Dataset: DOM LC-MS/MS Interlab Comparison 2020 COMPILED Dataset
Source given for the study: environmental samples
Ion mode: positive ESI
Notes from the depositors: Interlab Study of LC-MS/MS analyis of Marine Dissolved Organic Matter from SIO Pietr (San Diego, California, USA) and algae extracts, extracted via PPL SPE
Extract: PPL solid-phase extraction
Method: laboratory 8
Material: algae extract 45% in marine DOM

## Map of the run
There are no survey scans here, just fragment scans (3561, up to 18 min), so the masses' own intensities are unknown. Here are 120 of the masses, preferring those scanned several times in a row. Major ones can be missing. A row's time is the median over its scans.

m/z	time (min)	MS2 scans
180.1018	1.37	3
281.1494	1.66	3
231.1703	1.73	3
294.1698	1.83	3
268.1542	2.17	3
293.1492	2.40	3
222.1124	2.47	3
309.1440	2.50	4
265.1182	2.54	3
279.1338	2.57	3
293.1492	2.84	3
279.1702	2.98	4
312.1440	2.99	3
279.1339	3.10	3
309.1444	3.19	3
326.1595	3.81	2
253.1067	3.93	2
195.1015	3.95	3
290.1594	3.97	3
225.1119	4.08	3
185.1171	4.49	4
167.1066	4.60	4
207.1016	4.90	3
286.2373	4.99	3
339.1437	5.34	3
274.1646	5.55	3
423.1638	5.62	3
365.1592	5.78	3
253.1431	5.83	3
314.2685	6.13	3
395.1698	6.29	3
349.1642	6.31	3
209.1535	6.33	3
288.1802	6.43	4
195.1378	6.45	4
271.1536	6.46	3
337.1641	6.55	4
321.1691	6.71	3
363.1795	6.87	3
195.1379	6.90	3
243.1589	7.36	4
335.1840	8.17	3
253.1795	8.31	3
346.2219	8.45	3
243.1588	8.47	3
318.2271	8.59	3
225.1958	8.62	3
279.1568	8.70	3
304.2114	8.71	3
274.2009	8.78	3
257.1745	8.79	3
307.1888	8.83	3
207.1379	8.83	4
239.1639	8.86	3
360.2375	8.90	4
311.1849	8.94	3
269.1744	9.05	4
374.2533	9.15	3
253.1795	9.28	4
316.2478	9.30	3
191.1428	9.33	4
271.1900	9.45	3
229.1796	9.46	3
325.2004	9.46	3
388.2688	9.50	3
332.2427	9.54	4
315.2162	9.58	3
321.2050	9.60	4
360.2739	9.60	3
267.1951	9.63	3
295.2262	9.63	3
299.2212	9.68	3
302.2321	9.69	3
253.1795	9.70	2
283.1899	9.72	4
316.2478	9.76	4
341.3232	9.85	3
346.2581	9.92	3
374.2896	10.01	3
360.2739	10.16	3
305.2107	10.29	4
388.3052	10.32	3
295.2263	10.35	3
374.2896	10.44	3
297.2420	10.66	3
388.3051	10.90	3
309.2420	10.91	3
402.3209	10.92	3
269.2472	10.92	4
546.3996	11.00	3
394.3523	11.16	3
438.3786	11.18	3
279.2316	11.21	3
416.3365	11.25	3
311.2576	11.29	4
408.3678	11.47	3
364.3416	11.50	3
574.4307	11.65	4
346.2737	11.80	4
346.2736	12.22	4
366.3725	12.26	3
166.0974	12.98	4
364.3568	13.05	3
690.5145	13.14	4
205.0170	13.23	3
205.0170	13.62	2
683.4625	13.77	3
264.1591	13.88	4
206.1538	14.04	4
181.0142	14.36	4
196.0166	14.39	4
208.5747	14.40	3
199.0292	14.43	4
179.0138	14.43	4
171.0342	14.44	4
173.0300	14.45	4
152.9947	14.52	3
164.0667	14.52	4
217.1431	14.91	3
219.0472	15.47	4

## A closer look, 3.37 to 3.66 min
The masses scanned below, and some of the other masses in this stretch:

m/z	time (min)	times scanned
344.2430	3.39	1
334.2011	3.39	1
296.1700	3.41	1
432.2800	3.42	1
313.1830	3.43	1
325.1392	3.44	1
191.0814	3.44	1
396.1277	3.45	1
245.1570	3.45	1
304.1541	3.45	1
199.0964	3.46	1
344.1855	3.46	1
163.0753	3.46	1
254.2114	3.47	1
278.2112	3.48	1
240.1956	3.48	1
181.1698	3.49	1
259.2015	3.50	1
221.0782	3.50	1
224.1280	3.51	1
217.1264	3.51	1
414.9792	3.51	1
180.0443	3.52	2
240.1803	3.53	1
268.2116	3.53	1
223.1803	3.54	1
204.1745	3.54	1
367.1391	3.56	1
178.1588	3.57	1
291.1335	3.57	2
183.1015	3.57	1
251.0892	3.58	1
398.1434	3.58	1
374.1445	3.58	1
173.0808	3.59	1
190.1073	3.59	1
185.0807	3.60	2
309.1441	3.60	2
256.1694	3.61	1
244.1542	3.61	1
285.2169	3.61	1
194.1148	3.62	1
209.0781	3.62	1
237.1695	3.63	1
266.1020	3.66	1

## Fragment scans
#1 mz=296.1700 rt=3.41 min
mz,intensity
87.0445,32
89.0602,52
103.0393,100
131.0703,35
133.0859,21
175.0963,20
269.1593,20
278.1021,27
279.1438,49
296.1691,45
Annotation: Neutral losses: NH3 to 279.1438, HCN to 269.1593. Tentatively 1,4,7,10,13,16-hexaoxacyclooctadecan-2-one, O=C1COCCOCCOCCOCCOCCO1 (C12H22O7, [M+NH4]+).
Possible structures for C12H22O7 [M+NH4]+ (probability): 64% 1,4,7,10,13,16-hexaoxacyclooctadecan-2-one, O=C1COCCOCCOCCOCCOCCO1; 36% other

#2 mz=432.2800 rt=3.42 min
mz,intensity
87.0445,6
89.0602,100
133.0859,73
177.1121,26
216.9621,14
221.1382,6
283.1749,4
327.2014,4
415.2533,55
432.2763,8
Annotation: Likely Nonaethylene glycol, OCCOCCOCCOCCOCCOCCOCCOCCOCCO (C18H38O10, [M+NH4]+). Likely class: Organooxygen compounds.
Possible structures for C18H38O10 [M+NH4]+ (probability): 87% Nonaethylene glycol, OCCOCCOCCOCCOCCOCCOCCOCCOCCO; 13% other

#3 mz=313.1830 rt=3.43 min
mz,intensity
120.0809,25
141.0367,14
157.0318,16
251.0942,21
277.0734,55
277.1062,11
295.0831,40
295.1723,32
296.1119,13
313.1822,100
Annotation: Neutral losses: H2O to 295.1723. No formula scored well. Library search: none.

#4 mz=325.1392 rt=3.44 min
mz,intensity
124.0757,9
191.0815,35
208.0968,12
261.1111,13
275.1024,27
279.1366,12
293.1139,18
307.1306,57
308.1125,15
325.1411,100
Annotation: Neutral losses: NH3 to 308.1125, H2O to 307.1306, CH4O to 293.1139. Fragment formulas: 308.1125 C15H18NO6+, 293.1139 C14H17N2O5+, 275.1024 C14H15N2O4+, 191.0815 C10H11N2O2+. Composition C15H21N2O6+; not identified further.

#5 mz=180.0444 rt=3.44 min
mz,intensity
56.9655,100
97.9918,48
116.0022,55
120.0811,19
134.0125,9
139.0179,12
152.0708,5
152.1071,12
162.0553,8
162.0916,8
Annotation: Likely calcium adduct ion: CaC6H10N3O+.

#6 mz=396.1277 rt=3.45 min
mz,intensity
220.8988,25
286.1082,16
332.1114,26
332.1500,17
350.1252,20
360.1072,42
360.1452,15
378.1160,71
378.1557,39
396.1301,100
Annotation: Neutral losses: 2 H2O to 360.1072, CH2O2 + H2O to 332.1114. No formula scored well. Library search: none.

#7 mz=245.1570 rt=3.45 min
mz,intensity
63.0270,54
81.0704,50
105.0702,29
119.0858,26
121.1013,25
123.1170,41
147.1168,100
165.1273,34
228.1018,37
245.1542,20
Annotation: Low-mass fragments fit 123.1170 C9H15+, 81.0704 C6H9+. No formula scored well. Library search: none.

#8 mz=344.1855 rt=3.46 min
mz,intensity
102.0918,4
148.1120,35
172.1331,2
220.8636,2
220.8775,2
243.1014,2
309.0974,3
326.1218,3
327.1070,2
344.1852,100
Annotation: Tentative composition C20H26NO4+.

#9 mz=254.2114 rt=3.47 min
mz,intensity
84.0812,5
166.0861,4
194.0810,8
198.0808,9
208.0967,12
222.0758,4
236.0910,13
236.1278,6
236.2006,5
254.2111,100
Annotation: Neutral losses: H2O to 236.2006. Tentative composition C15H28NO2+.

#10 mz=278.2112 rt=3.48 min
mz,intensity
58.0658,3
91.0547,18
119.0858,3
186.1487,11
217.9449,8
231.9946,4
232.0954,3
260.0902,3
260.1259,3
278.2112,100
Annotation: Tentative composition C17H28NO2+. A better scan would help confirm this.

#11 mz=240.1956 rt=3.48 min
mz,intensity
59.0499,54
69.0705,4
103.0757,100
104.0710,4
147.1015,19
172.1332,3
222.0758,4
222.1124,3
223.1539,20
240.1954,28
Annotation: Tentative composition C14H26NO2+.

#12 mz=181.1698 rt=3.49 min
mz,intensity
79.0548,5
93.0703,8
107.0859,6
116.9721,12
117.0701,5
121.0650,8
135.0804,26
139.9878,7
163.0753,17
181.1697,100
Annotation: Low-mass fragments fit 107.0859 C8H11+, 93.0703 C7H9+, 79.0548 C6H7+. No formula scored well. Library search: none.

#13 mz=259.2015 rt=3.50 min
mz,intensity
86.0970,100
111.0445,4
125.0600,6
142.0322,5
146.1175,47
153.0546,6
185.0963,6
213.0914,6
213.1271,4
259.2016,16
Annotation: Likely Leu-leu-ome, COC(=O)C(CC(C)C)NC(=O)C(N)CC(C)C or a close isomer (C13H26N2O3, [M+H]+).
Possible structures for C13H26N2O3 [M+H]+ (probability): 25% Leu-leu-ome, COC(=O)C(CC(C)C)NC(=O)C(N)CC(C)C; 75% other

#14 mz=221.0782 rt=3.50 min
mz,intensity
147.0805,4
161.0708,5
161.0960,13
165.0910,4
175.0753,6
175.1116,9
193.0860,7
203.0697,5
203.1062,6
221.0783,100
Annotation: Composition C10H14NaO4+; not identified further. This ion alone may not settle the call.

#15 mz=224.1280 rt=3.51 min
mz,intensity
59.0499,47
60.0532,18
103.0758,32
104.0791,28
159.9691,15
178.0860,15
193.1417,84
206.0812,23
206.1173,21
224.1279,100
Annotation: Neutral losses: H2O to 206.1173, C2H6O to 178.0860. Tentative composition C12H18NO3+.

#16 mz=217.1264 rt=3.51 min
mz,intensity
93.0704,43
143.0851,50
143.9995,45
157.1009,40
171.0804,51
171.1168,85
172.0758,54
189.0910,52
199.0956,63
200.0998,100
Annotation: Neutral losses: NH3 to 200.0998. No formula scored well. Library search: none.

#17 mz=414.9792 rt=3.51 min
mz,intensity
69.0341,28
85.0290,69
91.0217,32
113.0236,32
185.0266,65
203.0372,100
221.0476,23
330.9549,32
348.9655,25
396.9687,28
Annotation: Neutral losses: H2O to 396.9687. Low-mass fragments fit 113.0236 C5H5O3+, 85.0290 C4H5O2+. No formula scored well. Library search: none.

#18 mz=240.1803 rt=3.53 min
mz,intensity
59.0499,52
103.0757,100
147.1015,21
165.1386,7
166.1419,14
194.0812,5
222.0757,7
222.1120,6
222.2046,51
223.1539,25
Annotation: Neutral losses: NH3 to 223.1539. Likely Tetraglyme, COCCOCCOCCOCCOC (C10H22O5, [M+NH4]+). Likely class: Organooxygen compounds.
Possible structures for C10H22O5 [M+NH4]+ (probability): 88% Tetraglyme, COCCOCCOCCOCCOC; 12% other

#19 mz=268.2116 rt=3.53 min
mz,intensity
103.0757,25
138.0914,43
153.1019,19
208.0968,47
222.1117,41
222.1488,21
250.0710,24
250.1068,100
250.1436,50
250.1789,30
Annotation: Tentative composition C12H30NO5+. A better scan would help confirm this.

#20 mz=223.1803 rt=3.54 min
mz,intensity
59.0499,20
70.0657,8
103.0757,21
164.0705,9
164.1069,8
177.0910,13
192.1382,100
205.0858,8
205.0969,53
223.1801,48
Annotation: Neutral losses: CH5N to 192.1382. Peaks explained: 192.1382 C12H18NO+, 164.1069 C10H14NO+, 70.0657 C4H8N+, 59.0499 C3H7O+. C13H23N2O+; most likely C13H22N2O as [M+H]+. No structure assigned.
Possible structures for C13H22N2O [M+H]+ (probability): 20% CNCCCNC(=O)C1C2C3CCC(C3)C12; 80% other

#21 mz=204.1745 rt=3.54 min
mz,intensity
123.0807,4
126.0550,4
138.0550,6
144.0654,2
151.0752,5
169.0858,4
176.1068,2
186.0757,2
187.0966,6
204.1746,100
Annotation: No formula scored well. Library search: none.

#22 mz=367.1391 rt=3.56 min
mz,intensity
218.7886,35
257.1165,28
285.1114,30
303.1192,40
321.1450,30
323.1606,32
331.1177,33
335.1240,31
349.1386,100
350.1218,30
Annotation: Neutral losses: 2 H2O to 331.1177. Composition C18H23O8+; not identified further. A better scan would help confirm this.

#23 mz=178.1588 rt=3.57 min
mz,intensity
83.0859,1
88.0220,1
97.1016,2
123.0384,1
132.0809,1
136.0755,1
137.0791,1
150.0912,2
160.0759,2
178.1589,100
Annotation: Tentative composition C12H20N+.

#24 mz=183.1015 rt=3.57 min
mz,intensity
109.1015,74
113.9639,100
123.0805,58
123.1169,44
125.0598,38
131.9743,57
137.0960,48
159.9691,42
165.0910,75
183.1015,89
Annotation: Neutral losses: H2O to 165.0910, CH2O2 to 137.0960, C2H4O2 to 123.0805, C2H2O3 to 109.1015. C10H15O3+; most likely C10H14O3 as [M+H]+. No structure assigned.

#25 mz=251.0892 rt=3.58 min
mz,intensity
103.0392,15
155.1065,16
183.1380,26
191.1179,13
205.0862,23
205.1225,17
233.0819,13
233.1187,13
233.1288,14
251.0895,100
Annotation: Tentative composition C11H16NaO5+. This ion alone may not settle the call.

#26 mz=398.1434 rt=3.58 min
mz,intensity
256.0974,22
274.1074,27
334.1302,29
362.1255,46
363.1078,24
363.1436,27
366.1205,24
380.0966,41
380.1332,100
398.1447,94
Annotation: Neutral losses: H2O to 380.1332, H2O + NH3 to 363.1078. Tentative composition C18H24NO9+. A better scan would help confirm this.

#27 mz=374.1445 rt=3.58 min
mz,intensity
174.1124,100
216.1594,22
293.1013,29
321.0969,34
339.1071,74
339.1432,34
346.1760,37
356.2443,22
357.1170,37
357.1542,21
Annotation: Composition C16H24NO9+; not identified further.

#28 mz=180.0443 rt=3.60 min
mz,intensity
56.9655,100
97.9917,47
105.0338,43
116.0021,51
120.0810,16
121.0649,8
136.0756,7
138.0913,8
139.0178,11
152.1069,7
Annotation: Likely calcium adduct ion: CaC6H10N3O+.

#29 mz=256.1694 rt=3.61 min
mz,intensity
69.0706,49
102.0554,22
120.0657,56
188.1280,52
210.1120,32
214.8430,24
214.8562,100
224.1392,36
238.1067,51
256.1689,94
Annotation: No formula scored well. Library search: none.

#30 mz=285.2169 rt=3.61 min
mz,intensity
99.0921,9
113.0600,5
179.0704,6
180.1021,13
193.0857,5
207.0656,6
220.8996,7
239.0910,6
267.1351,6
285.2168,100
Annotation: Tentative composition C15H29N2O3+. This ion alone may not settle the call.

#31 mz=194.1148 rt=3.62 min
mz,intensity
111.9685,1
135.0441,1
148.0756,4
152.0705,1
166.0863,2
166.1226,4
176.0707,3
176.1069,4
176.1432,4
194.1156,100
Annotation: Composition C9H17NNaO2+; not identified further. This ion alone may not settle the call.

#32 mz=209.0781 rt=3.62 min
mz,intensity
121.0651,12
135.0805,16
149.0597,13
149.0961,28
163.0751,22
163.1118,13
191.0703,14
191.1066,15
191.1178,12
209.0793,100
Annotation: Tentative composition C9H14NaO4+.

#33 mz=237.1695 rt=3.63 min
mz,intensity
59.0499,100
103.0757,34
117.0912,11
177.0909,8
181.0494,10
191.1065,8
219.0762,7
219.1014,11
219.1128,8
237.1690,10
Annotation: C11H25O5+; most likely C11H24O5 as [M+H]+. No structure assigned. Likely class: Organooxygen compounds. A better scan would help confirm this.

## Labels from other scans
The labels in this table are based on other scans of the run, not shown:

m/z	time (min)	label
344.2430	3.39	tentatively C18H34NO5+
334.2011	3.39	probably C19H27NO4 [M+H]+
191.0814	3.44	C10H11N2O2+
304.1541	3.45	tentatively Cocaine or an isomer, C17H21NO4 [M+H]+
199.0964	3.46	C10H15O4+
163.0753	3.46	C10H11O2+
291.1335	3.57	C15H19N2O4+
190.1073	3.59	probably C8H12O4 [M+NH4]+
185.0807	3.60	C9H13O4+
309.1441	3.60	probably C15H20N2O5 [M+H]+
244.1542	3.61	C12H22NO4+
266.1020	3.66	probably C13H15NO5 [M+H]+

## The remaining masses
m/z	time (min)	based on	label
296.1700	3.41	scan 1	tentatively 1,4,7,10,13,16-hexaoxacyclooctadecan-2-one, C12H22O7 [M+NH4]+, usually a lab contaminant
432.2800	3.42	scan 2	likely Nonaethylene glycol, C18H38O10 [M+NH4]+, usually a lab contaminant
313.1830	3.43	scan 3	unassigned
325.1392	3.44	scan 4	C15H21N2O6+
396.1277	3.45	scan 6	unassigned
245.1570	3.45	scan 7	unassigned
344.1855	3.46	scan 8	tentatively C20H26NO4+
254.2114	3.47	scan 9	tentatively C15H28NO2+
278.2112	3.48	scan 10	tentatively C17H28NO2+
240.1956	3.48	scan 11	tentatively C14H26NO2+
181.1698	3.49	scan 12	unassigned
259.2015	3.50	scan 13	likely Leu-leu-ome or an isomer, C13H26N2O3 [M+H]+
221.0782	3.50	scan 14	probably C10H14NaO4+
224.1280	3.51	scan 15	tentatively C12H18NO3+
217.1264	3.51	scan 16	unassigned
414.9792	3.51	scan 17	unassigned
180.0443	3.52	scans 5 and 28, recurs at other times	probably a calcium adduct ion (perhaps background, or a peak's tail)
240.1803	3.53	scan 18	likely Tetraglyme, C10H22O5 [M+NH4]+, usually a lab contaminant
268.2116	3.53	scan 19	tentatively C12H30NO5+
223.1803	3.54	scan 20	probably C13H22N2O [M+H]+
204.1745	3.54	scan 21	unassigned
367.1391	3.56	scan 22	probably C18H23O8+
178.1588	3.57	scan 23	tentatively C12H20N+
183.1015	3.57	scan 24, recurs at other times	probably C10H14O3 [M+H]+ (perhaps background, or a peak's tail)
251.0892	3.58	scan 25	tentatively C11H16NaO5+
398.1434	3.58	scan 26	tentatively C18H24NO9+
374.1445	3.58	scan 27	C16H24NO9+
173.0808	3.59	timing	probably [M+H]+ of the molecule that gives 190.1073 (C8H12O4)
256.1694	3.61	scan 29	unassigned
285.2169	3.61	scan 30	tentatively C15H29N2O3+
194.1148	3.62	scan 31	probably C9H17NNaO2+
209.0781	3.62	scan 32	tentatively C9H14NaO4+
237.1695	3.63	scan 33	probably C11H24O5 [M+H]+

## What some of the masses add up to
- At 3.59 min, 2 masses probably come from one molecule, C8H12O4: 190.1073 [M+NH4]+ and 173.0808 [M+H]+.